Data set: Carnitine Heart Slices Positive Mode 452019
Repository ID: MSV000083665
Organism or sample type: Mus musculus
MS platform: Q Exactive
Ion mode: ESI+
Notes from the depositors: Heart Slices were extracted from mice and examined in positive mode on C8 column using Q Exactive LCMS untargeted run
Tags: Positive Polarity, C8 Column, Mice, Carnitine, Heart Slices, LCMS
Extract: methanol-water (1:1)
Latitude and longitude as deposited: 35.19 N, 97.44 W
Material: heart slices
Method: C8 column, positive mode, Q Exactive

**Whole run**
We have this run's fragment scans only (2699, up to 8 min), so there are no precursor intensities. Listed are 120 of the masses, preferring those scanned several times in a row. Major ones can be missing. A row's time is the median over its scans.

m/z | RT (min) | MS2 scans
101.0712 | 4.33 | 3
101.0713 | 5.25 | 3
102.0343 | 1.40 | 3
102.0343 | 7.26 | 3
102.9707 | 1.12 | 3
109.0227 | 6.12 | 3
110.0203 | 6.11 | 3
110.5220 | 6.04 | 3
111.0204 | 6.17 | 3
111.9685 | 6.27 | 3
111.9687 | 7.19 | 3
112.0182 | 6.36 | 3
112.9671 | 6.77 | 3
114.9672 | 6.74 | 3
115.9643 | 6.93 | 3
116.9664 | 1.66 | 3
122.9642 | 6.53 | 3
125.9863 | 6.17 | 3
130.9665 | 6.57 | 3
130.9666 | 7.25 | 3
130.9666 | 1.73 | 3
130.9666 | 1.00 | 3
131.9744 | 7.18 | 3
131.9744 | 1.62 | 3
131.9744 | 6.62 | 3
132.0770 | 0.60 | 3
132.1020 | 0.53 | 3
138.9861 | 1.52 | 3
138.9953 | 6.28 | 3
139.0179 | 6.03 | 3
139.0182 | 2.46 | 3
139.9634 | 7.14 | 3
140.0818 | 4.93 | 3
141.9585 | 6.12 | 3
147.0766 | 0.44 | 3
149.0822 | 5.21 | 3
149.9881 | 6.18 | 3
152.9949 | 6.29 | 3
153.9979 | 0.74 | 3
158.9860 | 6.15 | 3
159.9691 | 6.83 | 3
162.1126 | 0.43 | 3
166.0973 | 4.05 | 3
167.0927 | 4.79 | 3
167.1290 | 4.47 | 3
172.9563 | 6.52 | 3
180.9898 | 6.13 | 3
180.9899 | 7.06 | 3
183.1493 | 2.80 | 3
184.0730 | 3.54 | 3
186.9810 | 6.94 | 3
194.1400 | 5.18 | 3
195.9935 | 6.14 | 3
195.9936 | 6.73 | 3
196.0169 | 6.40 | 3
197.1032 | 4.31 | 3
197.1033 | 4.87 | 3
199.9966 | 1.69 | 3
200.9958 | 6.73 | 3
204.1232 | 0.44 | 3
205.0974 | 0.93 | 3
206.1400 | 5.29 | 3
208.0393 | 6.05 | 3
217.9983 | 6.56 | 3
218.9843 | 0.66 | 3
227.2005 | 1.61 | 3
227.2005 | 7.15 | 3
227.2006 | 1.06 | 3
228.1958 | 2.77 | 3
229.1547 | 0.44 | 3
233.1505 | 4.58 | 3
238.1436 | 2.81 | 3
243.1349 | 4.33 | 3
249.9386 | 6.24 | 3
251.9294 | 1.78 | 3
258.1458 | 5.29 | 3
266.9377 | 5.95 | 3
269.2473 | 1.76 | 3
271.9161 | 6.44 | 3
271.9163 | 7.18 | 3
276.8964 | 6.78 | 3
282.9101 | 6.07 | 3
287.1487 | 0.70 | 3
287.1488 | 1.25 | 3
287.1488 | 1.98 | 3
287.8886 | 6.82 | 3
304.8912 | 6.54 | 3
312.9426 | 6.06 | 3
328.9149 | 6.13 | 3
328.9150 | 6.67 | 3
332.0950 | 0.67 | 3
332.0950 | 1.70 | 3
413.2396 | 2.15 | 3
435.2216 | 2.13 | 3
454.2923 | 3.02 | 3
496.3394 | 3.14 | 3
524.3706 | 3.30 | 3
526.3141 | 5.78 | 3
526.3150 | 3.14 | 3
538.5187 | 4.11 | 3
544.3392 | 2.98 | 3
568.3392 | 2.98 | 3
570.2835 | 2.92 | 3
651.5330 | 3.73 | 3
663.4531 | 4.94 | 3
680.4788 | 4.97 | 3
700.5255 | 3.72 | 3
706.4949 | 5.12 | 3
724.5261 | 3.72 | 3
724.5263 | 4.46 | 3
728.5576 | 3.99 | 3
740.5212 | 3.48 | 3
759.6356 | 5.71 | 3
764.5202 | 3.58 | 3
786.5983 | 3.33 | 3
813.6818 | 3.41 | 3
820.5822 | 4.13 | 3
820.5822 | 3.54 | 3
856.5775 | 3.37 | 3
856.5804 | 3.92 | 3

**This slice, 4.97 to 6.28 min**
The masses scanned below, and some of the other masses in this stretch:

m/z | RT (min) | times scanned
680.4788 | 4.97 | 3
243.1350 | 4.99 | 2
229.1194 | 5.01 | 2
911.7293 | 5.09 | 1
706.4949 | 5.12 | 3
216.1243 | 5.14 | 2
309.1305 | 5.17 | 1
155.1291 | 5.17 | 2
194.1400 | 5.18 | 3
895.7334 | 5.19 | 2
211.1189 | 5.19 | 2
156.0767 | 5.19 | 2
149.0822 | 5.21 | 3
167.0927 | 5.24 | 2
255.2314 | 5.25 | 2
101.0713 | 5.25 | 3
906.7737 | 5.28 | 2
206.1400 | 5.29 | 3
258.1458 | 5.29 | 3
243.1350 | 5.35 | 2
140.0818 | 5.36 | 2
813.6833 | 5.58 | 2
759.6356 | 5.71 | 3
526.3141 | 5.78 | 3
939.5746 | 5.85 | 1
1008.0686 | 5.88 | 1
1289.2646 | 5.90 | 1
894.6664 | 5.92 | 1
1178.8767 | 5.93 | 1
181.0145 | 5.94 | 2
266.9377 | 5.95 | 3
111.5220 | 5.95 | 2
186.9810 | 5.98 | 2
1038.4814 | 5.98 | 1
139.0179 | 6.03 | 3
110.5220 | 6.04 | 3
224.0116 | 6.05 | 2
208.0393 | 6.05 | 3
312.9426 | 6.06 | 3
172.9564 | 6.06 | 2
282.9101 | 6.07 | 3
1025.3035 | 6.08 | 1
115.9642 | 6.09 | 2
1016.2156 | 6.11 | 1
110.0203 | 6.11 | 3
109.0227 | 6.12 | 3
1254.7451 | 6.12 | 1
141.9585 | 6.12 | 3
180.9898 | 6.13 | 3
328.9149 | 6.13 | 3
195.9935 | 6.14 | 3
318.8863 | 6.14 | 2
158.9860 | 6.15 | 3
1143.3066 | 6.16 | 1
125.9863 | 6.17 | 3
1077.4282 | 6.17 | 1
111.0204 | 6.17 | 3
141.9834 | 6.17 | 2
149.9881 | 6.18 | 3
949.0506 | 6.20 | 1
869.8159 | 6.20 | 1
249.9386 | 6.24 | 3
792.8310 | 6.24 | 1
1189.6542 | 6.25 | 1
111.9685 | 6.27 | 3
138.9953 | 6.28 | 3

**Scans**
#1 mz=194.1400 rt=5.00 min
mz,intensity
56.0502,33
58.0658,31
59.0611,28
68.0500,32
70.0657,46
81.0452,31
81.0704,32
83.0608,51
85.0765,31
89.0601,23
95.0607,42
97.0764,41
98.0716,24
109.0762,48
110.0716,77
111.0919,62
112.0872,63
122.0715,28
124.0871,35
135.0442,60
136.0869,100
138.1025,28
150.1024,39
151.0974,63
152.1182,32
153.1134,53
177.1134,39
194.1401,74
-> Best ion formula, uncertain: C9H16N5+. (p = 0.57).
Fragment ions:
- 56.0502: C3H6N+
- 58.0658: C3H8N+
- 59.0611: C2H7N2+
- 68.0500: C4H6N+
- 70.0657: C4H8N+
- 81.0452: C4H5N2+
- 81.0704: C6H9+
- 83.0608: C4H7N2+
- 85.0765: C4H9N2+
- 95.0607: C5H7N2+ loss of C4H9N3
- 97.0764: C5H9N2+ loss of C4H7N3
- 98.0716: C4H8N3+ loss of C5H8N2
- 109.0762: C6H9N2+ loss of C3H7N3
- 110.0716: C5H8N3+ loss of C4H8N2
- 111.0919: C6H11N2+ loss of C3H5N3
- 112.0872: C5H10N3+ loss of C4H6N2
- 122.0715: C6H8N3+ loss of C3H8N2
- 124.0871: C6H10N3+ loss of C3H6N2
- 136.0869: C7H10N3+ loss of C2H6N2
- 138.1025: C7H12N3+ loss of C2H4N2
- 150.1024: C8H12N3+ loss of CH4N2
- 151.0974: C7H11N4+ loss of C2H5N
- 152.1182: C8H14N3+ loss of CH2N2
- 153.1134: C7H13N4+ loss of C2H3N
- 194.1401: C9H16N5+ (precursor)

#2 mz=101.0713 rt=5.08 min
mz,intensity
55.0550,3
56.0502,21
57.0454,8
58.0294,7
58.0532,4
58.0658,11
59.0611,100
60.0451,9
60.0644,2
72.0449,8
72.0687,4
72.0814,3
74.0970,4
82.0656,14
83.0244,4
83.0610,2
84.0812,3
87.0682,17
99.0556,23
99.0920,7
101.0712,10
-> C4H9N2O+; most likely C4H8N2O as [M+H]+. No structure assigned. (p = 0.82).
Fragment ions:
- 56.0502: C3H6N+ loss of CH3NO
- 57.0454: C2H5N2+ loss of C2H4O
- 58.0294: C2H4NO+ loss of C2H5N
- 58.0658: C3H8N+ loss of HNCO
- 59.0611: C2H7N2+ loss of C2H2O
- 60.0451: C2H6NO+ loss of C2H3N
- 72.0449: C3H6NO+ loss of CH3N
- 101.0712: C4H9N2O+ (precursor)

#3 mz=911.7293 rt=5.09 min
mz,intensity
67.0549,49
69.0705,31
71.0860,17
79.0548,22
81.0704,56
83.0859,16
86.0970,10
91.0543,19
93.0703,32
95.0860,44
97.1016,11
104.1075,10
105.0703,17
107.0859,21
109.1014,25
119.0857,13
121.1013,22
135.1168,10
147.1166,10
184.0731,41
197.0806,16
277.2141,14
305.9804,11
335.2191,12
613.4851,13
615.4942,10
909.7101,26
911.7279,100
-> Low-mass fragments fit 147.1166 C11H15+, 135.1168 C10H15+, 121.1013 C9H13+, 119.0857 C9H11+, 109.1014 C8H13+, 107.0859 C8H11+, 105.0703 C8H9+, 104.1075 C5H14NO+, 97.1016 C7H13+, 95.0860 C7H11+, 93.0703 C7H9+, 91.0543 C7H7+, 86.0970 C5H12N+, 83.0859 C6H11+, 81.0704 C6H9+, 79.0548 C6H7+, 71.0860 C5H11+, 69.0705 C5H9+, 67.0549 C5H7+. Commonly read as 104.1075 (choline), 91.0543 (benzyl or tropylium), though other structures fit. No formula scored well. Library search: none.

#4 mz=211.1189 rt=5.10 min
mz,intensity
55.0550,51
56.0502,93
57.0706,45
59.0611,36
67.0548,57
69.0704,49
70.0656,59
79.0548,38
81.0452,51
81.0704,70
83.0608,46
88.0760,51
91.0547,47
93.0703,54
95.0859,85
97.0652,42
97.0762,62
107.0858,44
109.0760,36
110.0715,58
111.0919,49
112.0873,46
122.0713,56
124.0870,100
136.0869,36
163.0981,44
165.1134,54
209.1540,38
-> Best ion formula, uncertain: C9H15N4O2+. This spectrum alone may not be enough to confirm it. (p = 0.83).
Fragment ions:
- 55.0550: C4H7+
- 56.0502: C3H6N+
- 57.0706: C4H9+
- 59.0611: C2H7N2+
- 67.0548: C5H7+
- 69.0704: C5H9+
- 70.0656: C4H8N+
- 79.0548: C6H7+
- 81.0452: C4H5N2+
- 81.0704: C6H9+
- 83.0608: C4H7N2+
- 88.0760: C4H10NO+
- 91.0547: C7H7+
- 93.0703: C7H9+
- 95.0859: C7H11+
- 97.0652: C6H9O+
- 97.0762: C5H9N2+
- 109.0760: C6H9N2+
- 110.0715: C5H8N3+
- 111.0919: C6H11N2+
- 112.0873: C5H10N3+ loss of C4H5NO2
- 122.0713: C6H8N3+ loss of C3H7NO2
- 124.0870: C6H10N3+ loss of C3H5NO2
- 136.0869: C7H10N3+ loss of C2H5NO2
- 163.0981: C8H11N4+ loss of CH4O2
- 165.1134: C8H13N4+ loss of CH2O2

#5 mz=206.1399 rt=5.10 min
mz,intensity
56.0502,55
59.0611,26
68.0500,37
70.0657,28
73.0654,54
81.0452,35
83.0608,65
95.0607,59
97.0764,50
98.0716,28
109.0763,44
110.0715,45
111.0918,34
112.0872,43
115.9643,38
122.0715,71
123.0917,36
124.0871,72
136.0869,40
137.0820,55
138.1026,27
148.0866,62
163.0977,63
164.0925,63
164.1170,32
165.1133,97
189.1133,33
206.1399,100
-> The ion is C10H16N5+. A better scan would help confirm this. (p = 0.92).
Fragment ions:
- 56.0502: C3H6N+
- 59.0611: C2H7N2+
- 68.0500: C4H6N+
- 70.0657: C4H8N+
- 81.0452: C4H5N2+
- 83.0608: C4H7N2+
- 95.0607: C5H7N2+
- 97.0764: C5H9N2+
- 98.0716: C4H8N3+
- 109.0763: C6H9N2+ loss of C4H7N3
- 110.0715: C5H8N3+ loss of C5H8N2
- 111.0918: C6H11N2+ loss of C4H5N3
- 112.0872: C5H10N3+ loss of C5H6N2
- 122.0715: C6H8N3+ loss of C4H8N2
- 123.0917: C7H11N2+ loss of C3H5N3
- 124.0871: C6H10N3+ loss of C4H6N2
- 136.0869: C7H10N3+ loss of C3H6N2
- 137.0820: C6H9N4+ loss of C4H7N
- 138.1026: C7H12N3+ loss of C3H4N2
- 148.0866: C8H10N3+ loss of C2H6N2
- 163.0977: C8H11N4+ loss of C2H5N
- 165.1133: C8H13N4+ loss of C2H3N
- 189.1133: C10H13N4+ loss of NH3
- 206.1399: C10H16N5+ (precursor)

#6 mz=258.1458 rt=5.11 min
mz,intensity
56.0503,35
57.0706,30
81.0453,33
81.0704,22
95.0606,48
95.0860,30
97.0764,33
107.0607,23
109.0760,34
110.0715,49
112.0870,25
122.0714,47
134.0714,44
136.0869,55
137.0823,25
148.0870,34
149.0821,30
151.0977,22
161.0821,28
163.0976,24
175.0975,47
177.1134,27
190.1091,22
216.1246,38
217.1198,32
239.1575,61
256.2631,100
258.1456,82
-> Best ion formula, uncertain: C12H16N7+. Another ion of the same compound would help confirm this. (p = 0.69).
Fragment ions:
- 56.0503: C3H6N+
- 57.0706: C4H9+
- 81.0453: C4H5N2+
- 81.0704: C6H9+
- 95.0606: C5H7N2+
- 95.0860: C7H11+
- 97.0764: C5H9N2+
- 107.0607: C6H7N2+
- 109.0760: C6H9N2+
- 110.0715: C5H8N3+
- 112.0870: C5H10N3+
- 122.0714: C6H8N3+
- 134.0714: C7H8N3+
- 136.0869: C7H10N3+
- 137.0823: C6H9N4+
- 148.0870: C8H10N3+
- 149.0821: C7H9N4+
- 151.0977: C7H11N4+
- 161.0821: C8H9N4+ loss of C4H7N3
- 163.0976: C8H11N4+ loss of C4H5N3
- 175.0975: C9H11N4+ loss of C3H5N3
- 190.1091: C9H12N5+ loss of C3H4N2
- 216.1246: C11H14N5+ loss of CH2N2
- 217.1198: C10H13N6+ loss of C2H3N
- 258.1456: C12H16N7+ (precursor)

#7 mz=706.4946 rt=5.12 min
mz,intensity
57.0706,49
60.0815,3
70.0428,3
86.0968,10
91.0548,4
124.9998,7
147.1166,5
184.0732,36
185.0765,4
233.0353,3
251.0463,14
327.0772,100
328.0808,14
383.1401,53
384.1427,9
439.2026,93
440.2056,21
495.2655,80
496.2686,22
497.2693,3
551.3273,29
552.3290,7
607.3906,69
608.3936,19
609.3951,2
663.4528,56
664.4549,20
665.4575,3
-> Low-mass fragments fit 147.1166 C11H15+, 86.0968 C5H12N+, 57.0706 C4H9+. No formula scored well. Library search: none.

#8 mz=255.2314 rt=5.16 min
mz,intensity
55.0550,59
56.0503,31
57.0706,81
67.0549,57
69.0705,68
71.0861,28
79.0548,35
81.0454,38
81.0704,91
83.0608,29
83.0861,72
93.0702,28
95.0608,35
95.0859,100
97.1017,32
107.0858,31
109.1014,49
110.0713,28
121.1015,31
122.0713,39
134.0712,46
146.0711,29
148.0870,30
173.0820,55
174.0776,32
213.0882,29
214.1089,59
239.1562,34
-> C16H31O2+; most likely C16H30O2 as [M+H]+. No structure assigned. (p = 0.71).
Fragment ions:
- 55.0550: C4H7+
- 57.0706: C4H9+
- 67.0549: C5H7+
- 69.0705: C5H9+
- 71.0861: C5H11+
- 79.0548: C6H7+
- 81.0704: C6H9+
- 83.0861: C6H11+
- 93.0702: C7H9+
- 95.0859: C7H11+
- 97.1017: C7H13+
- 107.0858: C8H11+
- 109.1014: C8H13+
- 121.1015: C9H13+

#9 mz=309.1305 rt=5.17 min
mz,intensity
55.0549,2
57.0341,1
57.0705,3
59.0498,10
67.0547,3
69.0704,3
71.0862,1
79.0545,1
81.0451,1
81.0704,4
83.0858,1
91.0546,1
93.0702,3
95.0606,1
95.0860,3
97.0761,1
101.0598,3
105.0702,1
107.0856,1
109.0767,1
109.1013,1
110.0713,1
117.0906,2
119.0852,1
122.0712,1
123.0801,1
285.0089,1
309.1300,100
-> Best ion formula, uncertain: C14H22NaO6+. Another ion of the same compound would help confirm this. (p = 0.72).
Fragment ions:
- 55.0549: C4H7+
- 57.0341: C3H5O+
- 57.0705: C4H9+
- 59.0498: C3H7O+
- 67.0547: C5H7+
- 69.0704: C5H9+
- 71.0862: C5H11+
- 79.0545: C6H7+
- 81.0704: C6H9+
- 83.0858: C6H11+
- 91.0546: C7H7+
- 93.0702: C7H9+
- 95.0860: C7H11+
- 101.0598: C5H9O2+
- 105.0702: C8H9+
- 107.0856: C8H11+
- 109.1013: C8H13+
- 117.0906: C6H13O2+
- 119.0852: C9H11+
- 123.0801: C8H11O+
- 309.1300: C14H22NaO6+ (precursor)

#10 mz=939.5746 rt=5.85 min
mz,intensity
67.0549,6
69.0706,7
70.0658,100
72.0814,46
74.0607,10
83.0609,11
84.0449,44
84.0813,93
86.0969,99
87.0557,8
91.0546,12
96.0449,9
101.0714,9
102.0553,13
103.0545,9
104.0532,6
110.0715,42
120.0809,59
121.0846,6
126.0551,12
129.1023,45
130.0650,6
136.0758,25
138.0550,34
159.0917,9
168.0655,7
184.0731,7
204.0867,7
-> Low-mass fragments fit 159.0917 C10H11N2+, 130.0650 C9H8N+, 120.0809 C8H10N+, 110.0715 C5H8N3+, 103.0545 C8H7+, 102.0553 C4H8NO2+, 101.0714 C4H9N2O+, 96.0449 C5H6NO+, 91.0546 C7H7+, 87.0557 C3H7N2O+, 86.0969 C5H12N+, 84.0813 C5H10N+, 84.0449 C4H6NO+, 83.0609 C4H7N2+, 74.0607 C3H8NO+, 72.0814 C4H10N+, 70.0658 C4H8N+, 69.0706 C5H9+, 67.0549 C5H7+. Commonly read as 120.0809 (phenylalanine immonium), 110.0715 (histidine immonium), 84.0813 (lysine or pipecolate immonium), though other structures fit. No formula scored well. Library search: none.

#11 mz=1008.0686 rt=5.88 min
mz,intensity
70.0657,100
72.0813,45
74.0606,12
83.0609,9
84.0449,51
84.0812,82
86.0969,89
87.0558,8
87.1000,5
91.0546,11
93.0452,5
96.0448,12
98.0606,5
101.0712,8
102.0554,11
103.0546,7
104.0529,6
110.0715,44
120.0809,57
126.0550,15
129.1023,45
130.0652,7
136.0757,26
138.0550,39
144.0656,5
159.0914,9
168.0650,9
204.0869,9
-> Low-mass fragments fit 159.0914 C10H11N2+, 144.0656 C6H10NO3+, 130.0652 C9H8N+, 120.0809 C8H10N+, 110.0715 C5H8N3+, 103.0546 C8H7+, 102.0554 C4H8NO2+, 101.0712 C4H9N2O+, 98.0606 C5H8NO+, 96.0448 C5H6NO+, 91.0546 C7H7+, 87.0558 C3H7N2O+, 86.0969 C5H12N+, 84.0812 C5H10N+, 84.0449 C4H6NO+, 83.0609 C4H7N2+, 74.0606 C3H8NO+, 72.0813 C4H10N+, 70.0657 C4H8N+. Commonly read as 120.0809 (phenylalanine immonium), 110.0715 (histidine immonium), 84.0812 (lysine or pipecolate immonium), though other structures fit. No formula scored well. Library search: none.

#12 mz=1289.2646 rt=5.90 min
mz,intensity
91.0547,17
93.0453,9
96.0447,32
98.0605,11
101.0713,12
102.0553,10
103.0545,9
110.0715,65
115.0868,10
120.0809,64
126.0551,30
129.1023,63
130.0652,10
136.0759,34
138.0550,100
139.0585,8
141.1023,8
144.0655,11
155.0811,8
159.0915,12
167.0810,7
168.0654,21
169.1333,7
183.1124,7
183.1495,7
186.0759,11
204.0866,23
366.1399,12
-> Low-mass fragments fit 159.0915 C10H11N2+, 144.0655 C6H10NO3+, 130.0652 C9H8N+, 120.0809 C8H10N+, 115.0868 C5H11N2O+, 110.0715 C5H8N3+, 103.0545 C8H7+, 102.0553 C4H8NO2+, 101.0713 C4H9N2O+, 98.0605 C5H8NO+, 96.0447 C5H6NO+, 93.0453 C5H5N2+, 91.0547 C7H7+. Commonly read as 120.0809 (phenylalanine immonium), 110.0715 (histidine immonium), 91.0547 (benzyl or tropylium), though other structures fit. No formula scored well. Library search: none.

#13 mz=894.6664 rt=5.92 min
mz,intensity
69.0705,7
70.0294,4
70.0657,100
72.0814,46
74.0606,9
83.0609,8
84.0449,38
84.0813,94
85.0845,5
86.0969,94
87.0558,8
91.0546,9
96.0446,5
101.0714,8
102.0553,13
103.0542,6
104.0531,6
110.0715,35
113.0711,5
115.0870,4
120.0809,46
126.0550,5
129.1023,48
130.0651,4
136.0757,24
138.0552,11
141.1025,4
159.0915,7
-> Low-mass fragments fit 159.0915 C10H11N2+, 120.0809 C8H10N+, 110.0715 C5H8N3+, 103.0542 C8H7+, 102.0553 C4H8NO2+, 101.0714 C4H9N2O+, 96.0446 C5H6NO+, 91.0546 C7H7+, 87.0558 C3H7N2O+, 86.0969 C5H12N+, 84.0813 C5H10N+, 84.0449 C4H6NO+, 83.0609 C4H7N2+, 74.0606 C3H8NO+, 72.0814 C4H10N+, 70.0657 C4H8N+, 69.0705 C5H9+. Commonly read as 120.0809 (phenylalanine immonium), 110.0715 (histidine immonium), 84.0813 (lysine or pipecolate immonium), though other structures fit. No formula scored well. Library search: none.

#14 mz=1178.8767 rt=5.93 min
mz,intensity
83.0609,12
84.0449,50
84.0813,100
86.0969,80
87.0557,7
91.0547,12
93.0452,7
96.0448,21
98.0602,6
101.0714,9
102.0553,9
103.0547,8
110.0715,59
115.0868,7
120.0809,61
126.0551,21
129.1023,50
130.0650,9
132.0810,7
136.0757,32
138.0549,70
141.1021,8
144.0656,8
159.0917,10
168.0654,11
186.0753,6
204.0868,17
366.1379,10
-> Low-mass fragments fit 159.0917 C10H11N2+, 144.0656 C6H10NO3+, 132.0810 C9H10N+, 130.0650 C9H8N+, 120.0809 C8H10N+, 115.0868 C5H11N2O+, 110.0715 C5H8N3+, 103.0547 C8H7+, 102.0553 C4H8NO2+, 101.0714 C4H9N2O+, 98.0602 C5H8NO+, 96.0448 C5H6NO+, 93.0452 C5H5N2+, 91.0547 C7H7+, 87.0557 C3H7N2O+, 86.0969 C5H12N+, 84.0813 C5H10N+, 84.0449 C4H6NO+, 83.0609 C4H7N2+. Commonly read as 120.0809 (phenylalanine immonium), 110.0715 (histidine immonium), 86.0969 (leucine or isoleucine immonium), though other structures fit. No formula scored well. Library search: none.

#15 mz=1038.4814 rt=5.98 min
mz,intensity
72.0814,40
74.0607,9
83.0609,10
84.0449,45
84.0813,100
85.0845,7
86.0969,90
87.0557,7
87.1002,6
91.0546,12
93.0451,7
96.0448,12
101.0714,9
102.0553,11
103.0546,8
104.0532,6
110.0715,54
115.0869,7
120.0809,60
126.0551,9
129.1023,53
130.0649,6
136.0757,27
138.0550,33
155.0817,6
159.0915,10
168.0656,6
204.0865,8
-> Low-mass fragments fit 159.0915 C10H11N2+, 130.0649 C9H8N+, 120.0809 C8H10N+, 115.0869 C5H11N2O+, 110.0715 C5H8N3+, 103.0546 C8H7+, 102.0553 C4H8NO2+, 101.0714 C4H9N2O+, 96.0448 C5H6NO+, 93.0451 C5H5N2+, 91.0546 C7H7+, 87.0557 C3H7N2O+, 86.0969 C5H12N+, 84.0813 C5H10N+, 84.0449 C4H6NO+, 83.0609 C4H7N2+, 74.0607 C3H8NO+, 72.0814 C4H10N+. Commonly read as 120.0809 (phenylalanine immonium), 110.0715 (histidine immonium), 86.0969 (leucine or isoleucine immonium), though other structures fit. No formula scored well. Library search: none.

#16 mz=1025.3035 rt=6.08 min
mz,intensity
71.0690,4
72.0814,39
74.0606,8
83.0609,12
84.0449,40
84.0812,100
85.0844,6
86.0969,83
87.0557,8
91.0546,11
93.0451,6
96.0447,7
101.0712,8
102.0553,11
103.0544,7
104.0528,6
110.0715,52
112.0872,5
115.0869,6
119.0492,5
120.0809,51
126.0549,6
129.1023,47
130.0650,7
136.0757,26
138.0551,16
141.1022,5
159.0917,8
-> Low-mass fragments fit 159.0917 C10H11N2+, 130.0650 C9H8N+, 120.0809 C8H10N+, 115.0869 C5H11N2O+, 112.0872 C5H10N3+, 110.0715 C5H8N3+, 103.0544 C8H7+, 102.0553 C4H8NO2+, 101.0712 C4H9N2O+, 96.0447 C5H6NO+, 93.0451 C5H5N2+, 91.0546 C7H7+, 87.0557 C3H7N2O+, 86.0969 C5H12N+, 84.0812 C5H10N+, 84.0449 C4H6NO+, 83.0609 C4H7N2+, 74.0606 C3H8NO+, 72.0814 C4H10N+. Commonly read as 120.0809 (phenylalanine immonium), 110.0715 (histidine immonium), 86.0969 (leucine or isoleucine immonium), though other structures fit. No formula scored well. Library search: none.

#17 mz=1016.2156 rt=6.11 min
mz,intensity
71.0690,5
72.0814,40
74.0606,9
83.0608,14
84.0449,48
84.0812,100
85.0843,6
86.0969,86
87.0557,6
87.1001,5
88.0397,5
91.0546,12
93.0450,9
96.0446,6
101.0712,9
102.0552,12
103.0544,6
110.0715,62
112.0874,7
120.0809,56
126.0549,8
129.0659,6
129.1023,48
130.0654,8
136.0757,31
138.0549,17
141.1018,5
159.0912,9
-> Low-mass fragments fit 130.0654 C9H8N+, 129.0659 C5H9N2O2+, 120.0809 C8H10N+, 110.0715 C5H8N3+, 103.0544 C8H7+, 102.0552 C4H8NO2+, 101.0712 C4H9N2O+, 96.0446 C5H6NO+, 93.0450 C5H5N2+, 91.0546 C7H7+, 88.0397 C3H6NO2+, 87.0557 C3H7N2O+, 86.0969 C5H12N+, 84.0812 C5H10N+, 84.0449 C4H6NO+, 83.0608 C4H7N2+, 74.0606 C3H8NO+, 72.0814 C4H10N+. Commonly read as 120.0809 (phenylalanine immonium), 110.0715 (histidine immonium), 86.0969 (leucine or isoleucine immonium), though other structures fit. No formula scored well. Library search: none.

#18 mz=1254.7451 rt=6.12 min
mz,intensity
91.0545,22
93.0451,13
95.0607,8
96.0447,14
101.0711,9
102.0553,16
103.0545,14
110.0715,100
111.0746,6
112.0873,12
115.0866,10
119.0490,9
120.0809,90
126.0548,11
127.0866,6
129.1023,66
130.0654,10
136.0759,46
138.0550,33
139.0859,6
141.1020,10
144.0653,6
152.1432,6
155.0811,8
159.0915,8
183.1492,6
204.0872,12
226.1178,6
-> Low-mass fragments fit 159.0915 C10H11N2+, 152.1432 C10H18N+, 144.0653 C6H10NO3+, 130.0654 C9H8N+, 120.0809 C8H10N+, 115.0866 C5H11N2O+, 112.0873 C5H10N3+, 110.0715 C5H8N3+, 103.0545 C8H7+, 102.0553 C4H8NO2+, 101.0711 C4H9N2O+, 96.0447 C5H6NO+, 95.0607 C5H7N2+, 93.0451 C5H5N2+, 91.0545 C7H7+. Commonly read as 120.0809 (phenylalanine immonium), 110.0715 (histidine immonium), 91.0545 (benzyl or tropylium), though other structures fit. No formula scored well. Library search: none.

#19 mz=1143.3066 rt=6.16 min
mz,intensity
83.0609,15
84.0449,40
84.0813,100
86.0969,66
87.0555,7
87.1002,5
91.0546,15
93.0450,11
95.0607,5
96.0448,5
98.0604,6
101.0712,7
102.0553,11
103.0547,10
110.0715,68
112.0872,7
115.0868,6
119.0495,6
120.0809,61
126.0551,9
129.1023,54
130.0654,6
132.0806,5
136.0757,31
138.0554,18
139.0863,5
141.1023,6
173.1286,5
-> Low-mass fragments fit 138.0554 C7H8NO2+, 132.0806 C9H10N+, 130.0654 C9H8N+, 120.0809 C8H10N+, 115.0868 C5H11N2O+, 112.0872 C5H10N3+, 110.0715 C5H8N3+, 103.0547 C8H7+, 102.0553 C4H8NO2+, 101.0712 C4H9N2O+, 98.0604 C5H8NO+, 95.0607 C5H7N2+, 93.0450 C5H5N2+, 91.0546 C7H7+, 87.0555 C3H7N2O+, 86.0969 C5H12N+, 84.0813 C5H10N+, 84.0449 C4H6NO+, 83.0609 C4H7N2+. Commonly read as 120.0809 (phenylalanine immonium), 110.0715 (histidine immonium), 86.0969 (leucine or isoleucine immonium), though other structures fit. No formula scored well. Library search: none.

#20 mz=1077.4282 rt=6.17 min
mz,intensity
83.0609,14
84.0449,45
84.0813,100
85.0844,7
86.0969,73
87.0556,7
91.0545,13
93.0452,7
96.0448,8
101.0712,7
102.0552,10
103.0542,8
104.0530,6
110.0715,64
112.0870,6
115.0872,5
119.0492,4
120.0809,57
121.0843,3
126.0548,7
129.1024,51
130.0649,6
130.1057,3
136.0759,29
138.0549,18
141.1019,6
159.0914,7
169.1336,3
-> Low-mass fragments fit 159.0914 C10H11N2+, 130.0649 C9H8N+, 120.0809 C8H10N+, 112.0870 C5H10N3+, 110.0715 C5H8N3+, 103.0542 C8H7+, 102.0552 C4H8NO2+, 101.0712 C4H9N2O+, 96.0448 C5H6NO+, 93.0452 C5H5N2+, 91.0545 C7H7+, 87.0556 C3H7N2O+, 86.0969 C5H12N+, 84.0813 C5H10N+, 84.0449 C4H6NO+, 83.0609 C4H7N2+. Commonly read as 120.0809 (phenylalanine immonium), 110.0715 (histidine immonium), 86.0969 (leucine or isoleucine immonium), though other structures fit. No formula scored well. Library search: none.

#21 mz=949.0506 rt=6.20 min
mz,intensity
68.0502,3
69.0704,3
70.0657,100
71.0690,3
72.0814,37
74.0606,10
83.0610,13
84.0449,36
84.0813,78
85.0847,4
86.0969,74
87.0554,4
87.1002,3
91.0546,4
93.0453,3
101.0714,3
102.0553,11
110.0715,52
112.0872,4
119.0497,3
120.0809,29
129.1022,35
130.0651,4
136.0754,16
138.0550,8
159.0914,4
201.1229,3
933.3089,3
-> Low-mass fragments fit 120.0809 C8H10N+, 110.0715 C5H8N3+, 102.0553 C4H8NO2+, 86.0969 C5H12N+, 84.0813 C5H10N+, 84.0449 C4H6NO+, 83.0610 C4H7N2+, 74.0606 C3H8NO+, 72.0814 C4H10N+, 70.0657 C4H8N+. Commonly read as 120.0809 (phenylalanine immonium), 110.0715 (histidine immonium), 86.0969 (leucine or isoleucine immonium), though other structures fit. No formula scored well. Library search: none.

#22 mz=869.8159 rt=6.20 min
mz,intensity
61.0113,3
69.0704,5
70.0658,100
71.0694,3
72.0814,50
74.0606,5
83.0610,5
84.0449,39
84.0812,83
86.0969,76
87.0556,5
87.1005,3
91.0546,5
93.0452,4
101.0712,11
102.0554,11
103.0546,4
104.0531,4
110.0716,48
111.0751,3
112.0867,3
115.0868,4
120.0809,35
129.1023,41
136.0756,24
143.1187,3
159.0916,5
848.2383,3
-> Low-mass fragments fit 159.0916 C10H11N2+, 120.0809 C8H10N+, 110.0716 C5H8N3+, 102.0554 C4H8NO2+, 101.0712 C4H9N2O+, 86.0969 C5H12N+, 84.0812 C5H10N+, 84.0449 C4H6NO+, 83.0610 C4H7N2+, 72.0814 C4H10N+, 70.0658 C4H8N+, 69.0704 C5H9+. Commonly read as 120.0809 (phenylalanine immonium), 110.0716 (histidine immonium), 86.0969 (leucine or isoleucine immonium), though other structures fit. No formula scored well. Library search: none.

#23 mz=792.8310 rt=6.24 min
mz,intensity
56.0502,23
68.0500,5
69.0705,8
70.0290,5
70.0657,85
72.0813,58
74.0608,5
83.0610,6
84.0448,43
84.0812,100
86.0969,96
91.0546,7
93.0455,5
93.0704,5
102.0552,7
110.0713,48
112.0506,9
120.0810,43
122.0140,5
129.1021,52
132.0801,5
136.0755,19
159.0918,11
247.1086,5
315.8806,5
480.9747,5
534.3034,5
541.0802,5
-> Low-mass fragments fit 159.0918 C10H11N2+, 120.0810 C8H10N+, 112.0506 C4H6N3O+, 110.0713 C5H8N3+, 102.0552 C4H8NO2+, 93.0704 C7H9+, 93.0455 C5H5N2+, 91.0546 C7H7+, 86.0969 C5H12N+, 84.0812 C5H10N+, 84.0448 C4H6NO+, 83.0610 C4H7N2+, 74.0608 C3H8NO+, 72.0813 C4H10N+, 70.0657 C4H8N+, 70.0290 C3H4NO+, 69.0705 C5H9+, 68.0500 C4H6N+, 56.0502 C3H6N+. Commonly read as 120.0810 (phenylalanine immonium), 110.0713 (histidine immonium), 86.0969 (leucine or isoleucine immonium), though other structures fit. No formula scored well. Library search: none.

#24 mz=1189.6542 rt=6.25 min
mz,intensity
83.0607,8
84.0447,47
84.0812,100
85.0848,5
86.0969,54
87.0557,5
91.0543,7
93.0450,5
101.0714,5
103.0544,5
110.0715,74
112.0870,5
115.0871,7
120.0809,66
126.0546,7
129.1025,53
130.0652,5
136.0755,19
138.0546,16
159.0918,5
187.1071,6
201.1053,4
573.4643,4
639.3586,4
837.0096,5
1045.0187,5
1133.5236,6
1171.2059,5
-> Low-mass fragments fit 159.0918 C10H11N2+, 130.0652 C9H8N+, 129.1025 C6H13N2O+, 120.0809 C8H10N+, 115.0871 C5H11N2O+, 110.0715 C5H8N3+, 101.0714 C4H9N2O+, 93.0450 C5H5N2+, 91.0543 C7H7+, 86.0969 C5H12N+, 84.0812 C5H10N+, 84.0447 C4H6NO+, 83.0607 C4H7N2+. Commonly read as 120.0809 (phenylalanine immonium), 110.0715 (histidine immonium), 86.0969 (leucine or isoleucine immonium), though other structures fit. No formula scored well. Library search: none.

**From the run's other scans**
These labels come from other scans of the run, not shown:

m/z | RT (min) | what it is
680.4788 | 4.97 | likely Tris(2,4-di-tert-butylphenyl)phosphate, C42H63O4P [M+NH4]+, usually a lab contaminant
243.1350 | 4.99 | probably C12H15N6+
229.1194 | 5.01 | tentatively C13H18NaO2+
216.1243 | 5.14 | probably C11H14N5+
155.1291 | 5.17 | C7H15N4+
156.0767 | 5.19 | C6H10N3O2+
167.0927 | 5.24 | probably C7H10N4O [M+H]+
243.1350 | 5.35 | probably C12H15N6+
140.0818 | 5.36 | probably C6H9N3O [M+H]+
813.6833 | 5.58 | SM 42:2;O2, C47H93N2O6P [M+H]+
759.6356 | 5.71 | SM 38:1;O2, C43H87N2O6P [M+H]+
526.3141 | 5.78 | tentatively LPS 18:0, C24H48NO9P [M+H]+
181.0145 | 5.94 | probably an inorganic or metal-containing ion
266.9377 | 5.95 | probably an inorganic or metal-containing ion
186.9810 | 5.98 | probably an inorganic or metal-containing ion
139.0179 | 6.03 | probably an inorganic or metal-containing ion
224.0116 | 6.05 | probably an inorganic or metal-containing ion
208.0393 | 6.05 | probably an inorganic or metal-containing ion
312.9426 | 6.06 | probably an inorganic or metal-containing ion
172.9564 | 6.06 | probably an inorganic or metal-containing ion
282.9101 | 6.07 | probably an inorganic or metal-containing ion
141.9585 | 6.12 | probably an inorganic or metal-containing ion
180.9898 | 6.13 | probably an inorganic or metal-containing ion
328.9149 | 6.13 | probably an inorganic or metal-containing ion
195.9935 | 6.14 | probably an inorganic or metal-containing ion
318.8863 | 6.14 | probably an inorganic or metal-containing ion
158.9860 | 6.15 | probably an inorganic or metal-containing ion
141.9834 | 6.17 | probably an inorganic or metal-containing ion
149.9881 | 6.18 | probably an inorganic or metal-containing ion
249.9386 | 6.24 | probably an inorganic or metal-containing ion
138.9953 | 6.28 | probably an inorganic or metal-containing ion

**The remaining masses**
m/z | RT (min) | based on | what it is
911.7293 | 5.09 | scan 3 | no label
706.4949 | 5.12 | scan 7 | no label
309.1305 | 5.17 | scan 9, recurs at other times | tentatively C14H22NaO6+ (perhaps background, or a peak's tail)
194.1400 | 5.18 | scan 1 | tentatively C9H16N5+
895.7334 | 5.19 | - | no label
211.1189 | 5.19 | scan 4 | tentatively C9H15N4O2+
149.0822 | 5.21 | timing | probably [M+H-H2O]+ of the molecule that gives 167.0927 (C7H10N4O)
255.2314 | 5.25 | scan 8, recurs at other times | probably C16H30O2 [M+H]+ (perhaps background, or a peak's tail)
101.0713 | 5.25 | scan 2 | probably C4H8N2O [M+H]+
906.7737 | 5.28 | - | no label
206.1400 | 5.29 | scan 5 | probably C10H16N5+
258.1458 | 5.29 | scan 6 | tentatively C12H16N7+
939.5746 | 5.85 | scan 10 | no label
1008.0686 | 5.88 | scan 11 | no label
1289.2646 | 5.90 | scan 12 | no label
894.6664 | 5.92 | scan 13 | no label
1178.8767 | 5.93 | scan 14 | no label
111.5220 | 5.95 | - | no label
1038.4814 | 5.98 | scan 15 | no label
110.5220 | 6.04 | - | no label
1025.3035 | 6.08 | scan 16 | no label
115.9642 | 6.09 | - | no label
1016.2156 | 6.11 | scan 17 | no label
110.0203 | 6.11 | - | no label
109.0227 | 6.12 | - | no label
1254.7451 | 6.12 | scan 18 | no label
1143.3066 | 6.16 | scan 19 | no label
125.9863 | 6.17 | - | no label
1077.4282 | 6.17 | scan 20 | no label
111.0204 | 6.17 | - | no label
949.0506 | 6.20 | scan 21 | no label
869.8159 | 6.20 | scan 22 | no label
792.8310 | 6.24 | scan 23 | no label
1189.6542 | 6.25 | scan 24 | no label
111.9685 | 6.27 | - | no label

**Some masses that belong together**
- At 5.24 min, 2 masses probably come from one molecule, C7H10N4O: 167.0927 [M+H]+ and 149.0822 [M+H-H2O]+.